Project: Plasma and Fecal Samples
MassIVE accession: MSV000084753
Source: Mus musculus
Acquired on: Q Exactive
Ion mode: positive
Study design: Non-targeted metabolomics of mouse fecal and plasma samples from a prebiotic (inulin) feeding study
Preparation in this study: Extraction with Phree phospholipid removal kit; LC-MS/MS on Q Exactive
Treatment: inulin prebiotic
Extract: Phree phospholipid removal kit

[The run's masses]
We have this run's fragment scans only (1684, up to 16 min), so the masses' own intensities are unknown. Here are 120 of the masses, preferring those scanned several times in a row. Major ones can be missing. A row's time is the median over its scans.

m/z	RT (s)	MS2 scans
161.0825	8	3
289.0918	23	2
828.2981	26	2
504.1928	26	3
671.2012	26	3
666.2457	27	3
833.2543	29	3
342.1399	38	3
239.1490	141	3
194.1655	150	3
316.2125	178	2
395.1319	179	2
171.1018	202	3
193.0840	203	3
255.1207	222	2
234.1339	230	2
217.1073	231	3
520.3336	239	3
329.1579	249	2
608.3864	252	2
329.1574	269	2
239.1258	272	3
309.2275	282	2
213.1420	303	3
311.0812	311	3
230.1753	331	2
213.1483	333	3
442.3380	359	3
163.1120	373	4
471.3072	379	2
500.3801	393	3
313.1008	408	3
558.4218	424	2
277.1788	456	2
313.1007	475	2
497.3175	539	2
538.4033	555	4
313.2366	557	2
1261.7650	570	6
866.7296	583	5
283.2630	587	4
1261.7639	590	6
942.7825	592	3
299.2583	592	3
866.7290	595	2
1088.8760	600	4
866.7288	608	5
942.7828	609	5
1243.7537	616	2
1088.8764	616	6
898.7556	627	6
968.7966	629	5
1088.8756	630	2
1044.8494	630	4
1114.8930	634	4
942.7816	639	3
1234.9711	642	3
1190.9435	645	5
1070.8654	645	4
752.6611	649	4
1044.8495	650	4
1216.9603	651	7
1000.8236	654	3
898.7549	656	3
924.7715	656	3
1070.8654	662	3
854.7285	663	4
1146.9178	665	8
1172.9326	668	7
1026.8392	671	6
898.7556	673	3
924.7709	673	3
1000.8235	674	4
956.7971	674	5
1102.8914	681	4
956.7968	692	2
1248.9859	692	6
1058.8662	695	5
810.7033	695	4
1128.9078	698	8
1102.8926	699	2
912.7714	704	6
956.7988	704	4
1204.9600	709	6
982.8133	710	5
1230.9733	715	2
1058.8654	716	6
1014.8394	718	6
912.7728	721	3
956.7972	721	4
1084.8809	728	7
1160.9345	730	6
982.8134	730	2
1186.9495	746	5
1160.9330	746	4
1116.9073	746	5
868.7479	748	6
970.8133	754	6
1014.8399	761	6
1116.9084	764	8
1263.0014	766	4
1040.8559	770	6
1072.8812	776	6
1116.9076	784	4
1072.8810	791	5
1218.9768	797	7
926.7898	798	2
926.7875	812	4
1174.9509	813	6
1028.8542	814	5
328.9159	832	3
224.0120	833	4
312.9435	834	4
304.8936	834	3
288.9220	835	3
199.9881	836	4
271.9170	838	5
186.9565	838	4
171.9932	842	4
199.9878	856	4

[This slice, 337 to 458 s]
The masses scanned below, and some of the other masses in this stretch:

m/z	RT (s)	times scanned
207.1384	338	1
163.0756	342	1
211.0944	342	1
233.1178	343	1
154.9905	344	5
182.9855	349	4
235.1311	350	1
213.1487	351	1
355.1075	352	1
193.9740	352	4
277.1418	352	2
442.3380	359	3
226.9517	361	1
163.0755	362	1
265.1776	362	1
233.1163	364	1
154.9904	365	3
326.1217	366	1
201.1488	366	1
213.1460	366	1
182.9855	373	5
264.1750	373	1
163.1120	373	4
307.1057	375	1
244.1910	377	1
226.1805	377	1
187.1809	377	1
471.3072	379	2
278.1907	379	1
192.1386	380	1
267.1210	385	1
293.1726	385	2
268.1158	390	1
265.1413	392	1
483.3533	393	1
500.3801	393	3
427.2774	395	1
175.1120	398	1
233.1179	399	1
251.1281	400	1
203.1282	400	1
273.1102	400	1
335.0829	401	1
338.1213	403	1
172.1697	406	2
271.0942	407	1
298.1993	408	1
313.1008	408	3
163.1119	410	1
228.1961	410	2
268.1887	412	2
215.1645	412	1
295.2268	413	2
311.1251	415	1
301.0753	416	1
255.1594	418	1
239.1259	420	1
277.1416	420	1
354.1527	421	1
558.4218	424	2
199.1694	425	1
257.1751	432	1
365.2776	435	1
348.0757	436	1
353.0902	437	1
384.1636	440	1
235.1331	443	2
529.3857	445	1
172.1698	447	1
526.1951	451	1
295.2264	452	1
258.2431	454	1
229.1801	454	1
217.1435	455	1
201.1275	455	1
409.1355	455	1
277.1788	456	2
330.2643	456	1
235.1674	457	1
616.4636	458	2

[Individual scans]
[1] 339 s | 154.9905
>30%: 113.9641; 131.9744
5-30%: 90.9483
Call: Probably not a sample metabolite as such: iron adduct ion, FeC4H7N2O+. Confidence 0.92.

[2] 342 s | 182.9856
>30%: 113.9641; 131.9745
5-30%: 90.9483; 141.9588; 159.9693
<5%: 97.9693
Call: Likely inorganic or metal-containing ion. Confidence 0.80.

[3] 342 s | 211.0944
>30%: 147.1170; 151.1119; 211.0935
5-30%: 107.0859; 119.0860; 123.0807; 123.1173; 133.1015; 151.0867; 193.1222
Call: Tentative composition C9H16NaO4+. This spectrum alone may not be enough to confirm it. Some main peaks are unassigned, so the spectrum may be mixed.

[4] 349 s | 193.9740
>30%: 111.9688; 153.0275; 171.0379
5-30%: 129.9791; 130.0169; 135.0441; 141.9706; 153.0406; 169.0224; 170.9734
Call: Not annotated.

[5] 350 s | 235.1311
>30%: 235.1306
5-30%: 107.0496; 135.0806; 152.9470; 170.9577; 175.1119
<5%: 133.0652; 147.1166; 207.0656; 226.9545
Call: Composition C12H20NaO3+; not identified further. Another ion of the same compound would help confirm this.

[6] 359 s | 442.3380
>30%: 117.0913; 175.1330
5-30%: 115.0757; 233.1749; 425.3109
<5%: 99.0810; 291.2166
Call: [M+NH4]+ of C21H44O8, probably PPG (7), CC(O)COC(C)COC(C)COC(C)COC(C)COC(C)COC(C)CO. Confidence 0.76. Likely class: Organooxygen compounds.
Assigned peaks:
  425.3109 C21H45O8+
  233.1749 C12H25O4+
  175.1330 C9H19O3+
  117.0913 C6H13O2+
  115.0757 C6H11O2+
  99.0810 C6H11O+
Ranked candidates for C21H44O8 [M+NH4]+:
  76% PPG (7), CC(O)COC(C)COC(C)COC(C)COC(C)COC(C)COC(C)CO
  4% CC(O)COCC(C)OCC(C)OCC(C)OCC(C)OCC(C)OCC(C)O
  20% something else

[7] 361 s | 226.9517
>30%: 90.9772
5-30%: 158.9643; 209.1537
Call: Likely salt cluster ion. Confidence 0.65.

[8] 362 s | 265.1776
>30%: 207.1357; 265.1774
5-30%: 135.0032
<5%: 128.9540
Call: Not annotated.

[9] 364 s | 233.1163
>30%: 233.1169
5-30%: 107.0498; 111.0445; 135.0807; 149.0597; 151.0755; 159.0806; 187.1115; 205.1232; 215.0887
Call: Precursor loses CH2O2 to 187.1115. Low-mass fragments fit 135.0807 C9H11O+, 111.0445 C6H7O2+, 107.0498 C7H7O+.

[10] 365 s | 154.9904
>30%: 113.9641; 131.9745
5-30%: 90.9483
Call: Probably not a sample metabolite as such: iron adduct ion, FeC4H7N2O+. Confidence 0.92.

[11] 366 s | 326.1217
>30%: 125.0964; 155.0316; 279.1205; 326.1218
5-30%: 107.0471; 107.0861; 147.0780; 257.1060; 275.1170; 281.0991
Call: Ion C13H21NNaO7+, likely [M+Na]+ of C13H21NO7; structure open. Confidence 0.84.
Assigned peaks:
  326.1218 C13H21NNaO7+ (precursor)
  281.0991 C12H18NaO6+
  155.0316 C5H8NaO4+
  147.0780 C8H12NaO+
  125.0964 C8H13O+
  107.0861 C8H11+
  107.0471 C5H8NaO+

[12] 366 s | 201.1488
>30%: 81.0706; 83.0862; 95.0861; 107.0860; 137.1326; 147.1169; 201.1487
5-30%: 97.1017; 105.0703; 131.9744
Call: Ion C11H21O3+, likely [M+H]+ of C11H20O3; structure open. Confidence 0.88.
Assigned peaks:
  201.1487 C11H21O3+ (precursor)
  147.1169 C11H15+
  137.1326 C10H17+
  107.0860 C8H11+
  105.0703 C8H9+
  97.1017 C7H13+
  95.0861 C7H11+
  83.0862 C6H11+
  81.0706 C6H9+
Ranked candidates for C11H20O3 [M+H]+:
  27% 9-acetyl pelargonic acid, CC(=O)CCCCCCCCC(=O)O
  73% something else

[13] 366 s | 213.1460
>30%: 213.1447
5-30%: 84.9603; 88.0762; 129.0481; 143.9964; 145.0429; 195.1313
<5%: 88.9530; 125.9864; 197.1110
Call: Unassigned.

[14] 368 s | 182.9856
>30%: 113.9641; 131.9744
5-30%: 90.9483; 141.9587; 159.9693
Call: Likely inorganic or metal-containing ion. Confidence 0.80.

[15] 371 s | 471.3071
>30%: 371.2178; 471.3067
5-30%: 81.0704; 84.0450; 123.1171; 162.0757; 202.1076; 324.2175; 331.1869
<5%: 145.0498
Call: Tentative composition C24H43N2O7+. Confidence 0.78.
Assigned peaks:
  471.3067 C24H43N2O7+ (precursor)
  371.2178 C18H31N2O6+
  331.1869 C15H27N2O6+
  324.2175 C18H30NO4+
  202.1076 C9H16NO4+
  162.0757 C6H12NO4+
  145.0498 C6H9O4+
  123.1171 C9H15+
  84.0450 C4H6NO+
  81.0704 C6H9+

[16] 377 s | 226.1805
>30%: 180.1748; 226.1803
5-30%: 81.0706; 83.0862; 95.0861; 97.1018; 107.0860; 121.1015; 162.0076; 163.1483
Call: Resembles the [M+H-H2O]+ spectrum of Brassylic acid (O=C(O)CCCCCCCCCCCC(=O)O, m/z 227.1642); the precursor differs by +HN -O. That gives C13H24NO2+. Treat the relationship as a lead only.
Assigned peaks:
  226.1803 C13H24NO2+ (precursor)
  180.1748 C12H22N+
  163.1483 C12H19+
  121.1015 C9H13+
  107.0860 C8H11+
  97.1018 C7H13+
  95.0861 C7H11+
  83.0862 C6H11+
  81.0706 C6H9+

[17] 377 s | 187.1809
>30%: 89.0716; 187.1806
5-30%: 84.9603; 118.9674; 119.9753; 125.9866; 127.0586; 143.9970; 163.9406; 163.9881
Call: Tentative composition C10H23N2O+. This spectrum alone may not be enough to confirm it. Confidence 0.79.
Assigned peaks:
  187.1806 C10H23N2O+ (precursor)
  89.0716 C3H9N2O+

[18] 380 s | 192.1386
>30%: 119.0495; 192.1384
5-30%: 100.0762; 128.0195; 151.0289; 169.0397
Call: Composition C12H18NO+; not identified further. Confidence 1.00. Likely class: Benzene and substituted derivatives.
Assigned peaks:
  192.1384 C12H18NO+ (precursor)
  119.0495 C8H7O+
  100.0762 C5H10NO+

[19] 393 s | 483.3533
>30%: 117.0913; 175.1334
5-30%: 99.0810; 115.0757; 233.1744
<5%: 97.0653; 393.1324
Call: [M+H]+ of C24H50O9; best candidate, uncertain: PPG (8), CC(O)COC(C)COC(C)COC(C)COC(C)COC(C)COC(C)COC(C)CO. Confidence 0.63. Likely class: Organooxygen compounds.
Assigned peaks:
  233.1744 C12H25O4+
  175.1334 C9H19O3+
  117.0913 C6H13O2+
  115.0757 C6H11O2+
  99.0810 C6H11O+
  97.0653 C6H9O+
Ranked candidates for C24H50O9 [M+H]+:
  63% PPG (8), CC(O)COC(C)COC(C)COC(C)COC(C)COC(C)COC(C)COC(C)CO
  6% CC(O)COC(C)COC(C)COC(C)COCC(C)OCC(C)OCC(C)OCC(C)O
  6% OCCCOCCCOCCCOCCCOCCCOCCCOCCCOCCCO
  25% something else

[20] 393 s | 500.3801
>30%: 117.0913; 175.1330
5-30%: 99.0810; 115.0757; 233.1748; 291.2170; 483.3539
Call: Appears at about the same time as scan 19, and together they fit one molecule, C24H50O9, as [M+H]+ there and [M+NH4]+ here. [M+NH4]+ of C24H50O9, probably PPG (8), CC(O)COC(C)COC(C)COC(C)COC(C)COC(C)COC(C)COC(C)CO. Confidence 0.77. Likely class: Organooxygen compounds.
Assigned peaks:
  483.3539 C24H51O9+
  233.1748 C12H25O4+
  175.1330 C9H19O3+
  117.0913 C6H13O2+
  115.0757 C6H11O2+
  99.0810 C6H11O+
Ranked candidates for C24H50O9 [M+NH4]+:
  77% PPG (8), CC(O)COC(C)COC(C)COC(C)COC(C)COC(C)COC(C)COC(C)CO
  5% OCCCOCCCOCCCOCCCOCCCOCCCOCCCOCCCO
  4% CC(O)COC(C)COC(C)COC(C)COCC(C)OCC(C)OCC(C)OCC(C)O
  14% something else

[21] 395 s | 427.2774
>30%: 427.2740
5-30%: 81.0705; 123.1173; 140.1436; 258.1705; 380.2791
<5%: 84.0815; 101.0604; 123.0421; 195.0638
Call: Low-mass fragments fit 140.1436 C9H18N+, 123.1173 C9H15+, 101.0604 C5H9O2+, 81.0705 C6H9+.

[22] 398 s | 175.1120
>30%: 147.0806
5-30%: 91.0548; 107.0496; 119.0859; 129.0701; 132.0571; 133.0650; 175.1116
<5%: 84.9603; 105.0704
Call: Composition C12H15O+; not identified further. Confidence 0.99.
Assigned peaks:
  175.1116 C12H15O+ (precursor)
  147.0806 C10H11O+
  133.0650 C9H9O+
  129.0701 C10H9+
  119.0859 C9H11+
  107.0496 C7H7O+
  105.0704 C8H9+
  91.0548 C7H7+

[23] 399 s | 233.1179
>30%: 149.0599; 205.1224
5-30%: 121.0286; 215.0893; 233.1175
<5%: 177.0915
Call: Composition C14H17O3+; not identified further. Confidence 1.00. Likely class: Organooxygen compounds.
Assigned peaks:
  233.1175 C14H17O3+ (precursor)
  205.1224 C13H17O2+
  177.0915 C11H13O2+
  149.0599 C9H9O2+
  121.0286 C7H5O2+

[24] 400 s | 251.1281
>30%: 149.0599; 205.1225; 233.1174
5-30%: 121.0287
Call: Ion C14H19O4+, likely [M+H]+ of C14H18O4; structure open. Confidence 1.00. Likely class: Organooxygen compounds.
Assigned peaks:
  233.1174 C14H17O3+
  205.1225 C13H17O2+
  149.0599 C9H9O2+
  121.0287 C7H5O2+
Ranked candidates for C14H18O4 [M+H]+:
  22% 5-(4-ethoxyphenyl)-3-methyl-5-oxopentanoic acid, CCOc1ccc(C(=O)CC(C)CC(=O)O)cc1
  17% 6-(4-ethoxyphenyl)-6-oxohexanoic acid, CCOc1ccc(C(=O)CCCCC(=O)O)cc1
  61% something else

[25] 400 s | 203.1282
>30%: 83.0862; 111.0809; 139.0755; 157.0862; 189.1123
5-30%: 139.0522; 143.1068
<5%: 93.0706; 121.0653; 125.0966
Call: Ion C10H19O4+, likely [M+H]+ of C10H18O4; structure open. Confidence 0.99. Likely class: Fatty Acyls.
Assigned peaks:
  189.1123 C9H17O4+
  157.0862 C8H13O3+
  143.1068 C8H15O2+
  139.0755 C8H11O2+
  125.0966 C8H13O+
  121.0653 C8H9O+
  111.0809 C7H11O+
  93.0706 C7H9+
  83.0862 C6H11+
Ranked candidates for C10H18O4 [M+H]+:
  18% 8-ethoxy-8-oxooctanoic acid, CCOC(=O)CCCCCCC(=O)O
  13% Dimethyl suberate, COC(=O)CCCCCCC(=O)OC
  9% Sebacic acid, O=C(O)CCCCCCCCC(=O)O
  8% COC(=O)CCCCCCCC(=O)O
  52% something else

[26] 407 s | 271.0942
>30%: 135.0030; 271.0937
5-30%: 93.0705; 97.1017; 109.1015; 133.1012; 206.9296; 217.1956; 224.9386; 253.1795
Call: Composition C14H16NaO4+; not identified further. Another ion of the same compound would help confirm this. Some main peaks are unassigned, so the spectrum may be mixed.

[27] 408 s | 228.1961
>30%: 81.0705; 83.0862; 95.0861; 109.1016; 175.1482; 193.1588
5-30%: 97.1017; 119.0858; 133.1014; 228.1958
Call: Composition C13H26NO2+; not identified further. Confidence 1.00. Likely class: Fatty Acyls.
Assigned peaks:
  228.1958 C13H26NO2+ (precursor)
  193.1588 C13H21O+
  175.1482 C13H19+
  133.1014 C10H13+
  119.0858 C9H11+
  109.1016 C8H13+
  97.1017 C7H13+
  95.0861 C7H11+
  83.0862 C6H11+
  81.0705 C6H9+

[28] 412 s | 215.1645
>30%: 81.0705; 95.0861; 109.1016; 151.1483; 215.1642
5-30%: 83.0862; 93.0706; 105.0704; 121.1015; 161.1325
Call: Ion C12H23O3+, likely [M+H]+ of C12H22O3; structure open. Confidence 0.89.
Assigned peaks:
  215.1642 C12H23O3+ (precursor)
  161.1325 C12H17+
  151.1483 C11H19+
  121.1015 C9H13+
  109.1016 C8H13+
  105.0704 C8H9+
  95.0861 C7H11+
  93.0706 C7H9+
  83.0862 C6H11+
  81.0705 C6H9+

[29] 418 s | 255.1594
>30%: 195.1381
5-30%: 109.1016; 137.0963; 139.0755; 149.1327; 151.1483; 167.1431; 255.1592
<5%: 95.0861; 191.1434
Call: Ion C14H23O4+, likely [M+H]+ of C14H22O4; structure open. Confidence 0.91.
Assigned peaks:
  255.1592 C14H23O4+ (precursor)
  195.1381 C12H19O2+
  191.1434 C13H19O+
  167.1431 C11H19O+
  151.1483 C11H19+
  149.1327 C11H17+
  139.0755 C8H11O2+
  137.0963 C9H13O+
  109.1016 C8H13+
  95.0861 C7H11+

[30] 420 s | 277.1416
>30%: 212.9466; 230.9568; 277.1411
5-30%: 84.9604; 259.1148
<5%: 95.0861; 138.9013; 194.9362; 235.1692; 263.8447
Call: Comes out with scan 29, and the two masses fit one molecule, C14H22O4, as [M+H]+ there and [M+Na]+ here. The ion is then C14H22NaO4+.

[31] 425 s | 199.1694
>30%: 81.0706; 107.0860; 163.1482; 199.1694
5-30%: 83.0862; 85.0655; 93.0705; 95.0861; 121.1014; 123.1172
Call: Ion C12H23O2+, likely [M+H]+ of C12H22O2; structure open. Confidence 0.83.
Assigned peaks:
  199.1694 C12H23O2+ (precursor)
  163.1482 C12H19+
  123.1172 C9H15+
  121.1014 C9H13+
  107.0860 C8H11+
  95.0861 C7H11+
  93.0705 C7H9+
  85.0655 C5H9O+
  83.0862 C6H11+
  81.0706 C6H9+

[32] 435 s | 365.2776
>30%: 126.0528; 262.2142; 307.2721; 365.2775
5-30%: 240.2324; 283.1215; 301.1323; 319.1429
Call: Lauramidopropyl betaine, CCCCCCCCCCCC(=O)NCCC[N+](C)(C)CC(=O)[O-] or a close isomer (C19H38N2O3, [M+Na]+). Confidence 0.92. Likely class: Carboxylic acids and derivatives.
Assigned peaks:
  365.2775 C19H38N2NaO3+ (precursor)
  307.2721 C17H36N2NaO+
  262.2142 C15H29NNaO+
  240.2324 C15H30NO+
  126.0528 C4H9NNaO2+

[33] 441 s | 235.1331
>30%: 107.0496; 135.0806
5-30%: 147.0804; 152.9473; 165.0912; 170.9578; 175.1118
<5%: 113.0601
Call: Composition C14H19O3+; not identified further. Confidence 1.00.
Assigned peaks:
  175.1118 C12H15O+
  165.0912 C10H13O2+
  147.0804 C10H11O+
  135.0806 C9H11O+
  113.0601 C6H9O2+
  107.0496 C7H7O+

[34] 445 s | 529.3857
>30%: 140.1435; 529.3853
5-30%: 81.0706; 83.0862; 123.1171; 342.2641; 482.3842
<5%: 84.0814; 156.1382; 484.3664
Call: Tentative composition C28H53N2O7+. Confidence 0.58.
Assigned peaks:
  529.3853 C28H53N2O7+ (precursor)
  342.2641 C19H36NO4+
  156.1382 C9H18NO+
  140.1435 C9H18N+
  123.1171 C9H15+
  84.0814 C5H10N+
  83.0862 C6H11+
  81.0706 C6H9+

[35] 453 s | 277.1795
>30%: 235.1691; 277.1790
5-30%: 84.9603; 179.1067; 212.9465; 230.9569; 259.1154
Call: Composition C17H25O3+; not identified further. Confidence 0.99.
Assigned peaks:
  277.1790 C17H25O3+ (precursor)
  235.1691 C15H23O2+
  179.1067 C11H15O2+

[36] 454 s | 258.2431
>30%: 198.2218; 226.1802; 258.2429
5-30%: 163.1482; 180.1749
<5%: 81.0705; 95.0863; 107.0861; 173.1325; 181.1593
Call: Ion C15H32NO2+, likely [M+H]+ of C15H31NO2; structure open. Confidence 0.99. Likely class: Carboxylic acids and derivatives.
Assigned peaks:
  258.2429 C15H32NO2+ (precursor)
  198.2218 C13H28N+
  181.1593 C12H21O+
  180.1749 C12H22N+
  163.1482 C12H19+
  107.0861 C8H11+
  95.0863 C7H11+
  81.0705 C6H9+
Ranked candidates for C15H31NO2 [M+H]+:
  41% 3-(dodecylamino)propanoic acid, CCCCCCCCCCCCNCCC(=O)O
  59% something else

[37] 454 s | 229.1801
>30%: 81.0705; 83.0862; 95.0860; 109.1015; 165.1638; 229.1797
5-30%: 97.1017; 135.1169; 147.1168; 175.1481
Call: Level 3: related to the [M+H-H2O]+ ion of Brassylic acid, O=C(O)CCCCCCCCCCCC(=O)O, with +H2 (+2.0157 Da). That gives C13H25O3+. Likely change: two more hydrogens (a reduced form). The scaffold is a hypothesis.
Assigned peaks:
  229.1797 C13H25O3+ (precursor)
  175.1481 C13H19+
  165.1638 C12H21+
  147.1168 C11H15+
  135.1169 C10H15+
  109.1015 C8H13+
  97.1017 C7H13+
  95.0860 C7H11+
  83.0862 C6H11+
  81.0705 C6H9+

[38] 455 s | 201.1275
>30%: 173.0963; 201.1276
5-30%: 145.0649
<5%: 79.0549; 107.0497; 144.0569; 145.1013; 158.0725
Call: Composition C14H17O+; not identified further. Confidence 1.00.
Assigned peaks:
  201.1276 C14H17O+ (precursor)
  173.0963 C12H13O+
  145.1013 C11H13+
  145.0649 C10H9O+
  107.0497 C7H7O+
  79.0549 C6H7+
Ranked candidates for C14H18O2 [M+H-H2O]+:
  10% 3-(4-ethoxyphenyl)cyclohex-2-en-1-ol, CCOc1ccc(C2=CC(O)CCC2)cc1
  5% cyclopenten-1-yl-(4-ethoxyphenyl)methanol, CCOc1ccc(C(O)C2=CCCC2)cc1
  3% 6-(4-ethoxyphenyl)bicyclo[3.1.0]hexan-6-ol, CCOc1ccc(C2(O)C3CCCC32)cc1
  3% 1-(4-ethoxyphenyl)cyclohex-2-en-1-ol, CCOc1ccc(C2(O)C=CCCC2)cc1
  79% something else

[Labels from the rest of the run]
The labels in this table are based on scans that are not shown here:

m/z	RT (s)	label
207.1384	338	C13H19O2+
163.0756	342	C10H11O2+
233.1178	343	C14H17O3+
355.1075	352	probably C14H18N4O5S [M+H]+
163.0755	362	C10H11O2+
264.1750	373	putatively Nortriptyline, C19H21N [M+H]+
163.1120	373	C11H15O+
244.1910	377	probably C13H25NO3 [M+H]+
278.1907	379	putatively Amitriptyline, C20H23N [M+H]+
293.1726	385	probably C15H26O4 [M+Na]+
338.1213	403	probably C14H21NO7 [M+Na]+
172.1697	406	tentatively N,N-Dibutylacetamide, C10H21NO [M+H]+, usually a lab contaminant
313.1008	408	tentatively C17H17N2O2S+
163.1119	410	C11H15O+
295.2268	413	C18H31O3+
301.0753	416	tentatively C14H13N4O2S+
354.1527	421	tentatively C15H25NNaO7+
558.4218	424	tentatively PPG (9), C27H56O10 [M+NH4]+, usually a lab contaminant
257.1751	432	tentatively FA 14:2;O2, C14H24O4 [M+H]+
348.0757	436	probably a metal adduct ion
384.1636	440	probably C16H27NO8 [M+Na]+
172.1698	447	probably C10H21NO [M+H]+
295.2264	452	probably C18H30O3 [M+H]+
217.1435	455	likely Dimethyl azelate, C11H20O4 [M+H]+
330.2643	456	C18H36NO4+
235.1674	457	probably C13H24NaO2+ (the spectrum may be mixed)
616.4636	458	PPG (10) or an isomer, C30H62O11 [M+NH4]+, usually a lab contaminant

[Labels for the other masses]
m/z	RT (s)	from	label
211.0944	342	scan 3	tentatively C9H16NaO4+ (the spectrum may be mixed)
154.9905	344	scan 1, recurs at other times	probably an iron adduct ion (perhaps background, or a peak's tail)
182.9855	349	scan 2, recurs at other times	probably an inorganic or metal-containing ion (perhaps background, or a peak's tail)
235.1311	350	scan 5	probably C12H20NaO3+
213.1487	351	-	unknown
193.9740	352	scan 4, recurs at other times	unknown (perhaps background, or a peak's tail)
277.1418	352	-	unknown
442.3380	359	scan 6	likely PPG (7), C21H44O8 [M+NH4]+, usually a lab contaminant
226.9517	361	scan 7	probably a salt cluster ion
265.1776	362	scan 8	unknown
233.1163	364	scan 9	unknown
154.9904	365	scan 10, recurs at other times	probably an iron adduct ion (perhaps background, or a peak's tail)
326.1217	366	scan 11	probably C13H21NO7 [M+Na]+
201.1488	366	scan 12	probably C11H20O3 [M+H]+
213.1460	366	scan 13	unknown
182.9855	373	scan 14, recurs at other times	probably an inorganic or metal-containing ion (perhaps background, or a peak's tail)
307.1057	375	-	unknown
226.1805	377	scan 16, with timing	probably [M+H-H2O]+ of the molecule that gives 244.1910 (C13H25NO3)
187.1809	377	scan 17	tentatively C10H23N2O+
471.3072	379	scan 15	tentatively C24H43N2O7+
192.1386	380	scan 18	C12H18NO+
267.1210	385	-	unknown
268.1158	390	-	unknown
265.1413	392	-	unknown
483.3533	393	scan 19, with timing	probably [M+H]+ of the molecule that gives 500.3801 (likely PPG (8)), usually a lab contaminant
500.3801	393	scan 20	likely PPG (8), C24H50O9 [M+NH4]+, usually a lab contaminant
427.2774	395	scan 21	unknown
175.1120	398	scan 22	C12H15O+
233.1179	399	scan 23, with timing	probably [M+H-H2O]+ of the molecule that gives 251.1281 (C14H18O4)
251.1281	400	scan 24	probably C14H18O4 [M+H]+
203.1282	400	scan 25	probably C10H18O4 [M+H]+
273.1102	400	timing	probably [M+Na]+ of the molecule that gives 251.1281 (C14H18O4)
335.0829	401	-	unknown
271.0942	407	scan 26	probably C14H16NaO4+ (the spectrum may be mixed)
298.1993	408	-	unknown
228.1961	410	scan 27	C13H26NO2+
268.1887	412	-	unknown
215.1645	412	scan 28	probably C12H22O3 [M+H]+
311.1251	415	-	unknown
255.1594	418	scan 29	probably C14H22O4 [M+H]+
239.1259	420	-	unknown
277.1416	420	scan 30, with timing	probably [M+Na]+ of the molecule that gives 255.1594 (C14H22O4)
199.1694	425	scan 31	probably C12H22O2 [M+H]+
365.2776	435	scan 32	Lauramidopropyl betaine or an isomer, C19H38N2O3 [M+Na]+, usually a lab contaminant
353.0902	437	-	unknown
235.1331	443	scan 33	C14H19O3+
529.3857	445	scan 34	tentatively C28H53N2O7+
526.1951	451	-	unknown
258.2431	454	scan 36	probably C15H31NO2 [M+H]+
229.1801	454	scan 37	C13H25O3+
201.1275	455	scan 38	C14H17O+
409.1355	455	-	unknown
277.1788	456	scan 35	C17H25O3+

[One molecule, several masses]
- At 377 s, 2 masses probably come from one molecule, C13H25NO3: 244.1910 [M+H]+ and 226.1805 [M+H-H2O]+.
- At 393 s, 2 masses probably come from one molecule, likely PPG (8) (C24H50O9), usually a lab contaminant: 500.3801 [M+NH4]+ and 483.3533 [M+H]+.
- At 400 s, 3 masses probably come from one molecule, C14H18O4: 251.1281 [M+H]+, 273.1102 [M+Na]+ and 233.1179 [M+H-H2O]+.
- At 418 s, 2 masses probably come from one molecule, C14H22O4: 255.1594 [M+H]+ and 277.1416 [M+Na]+.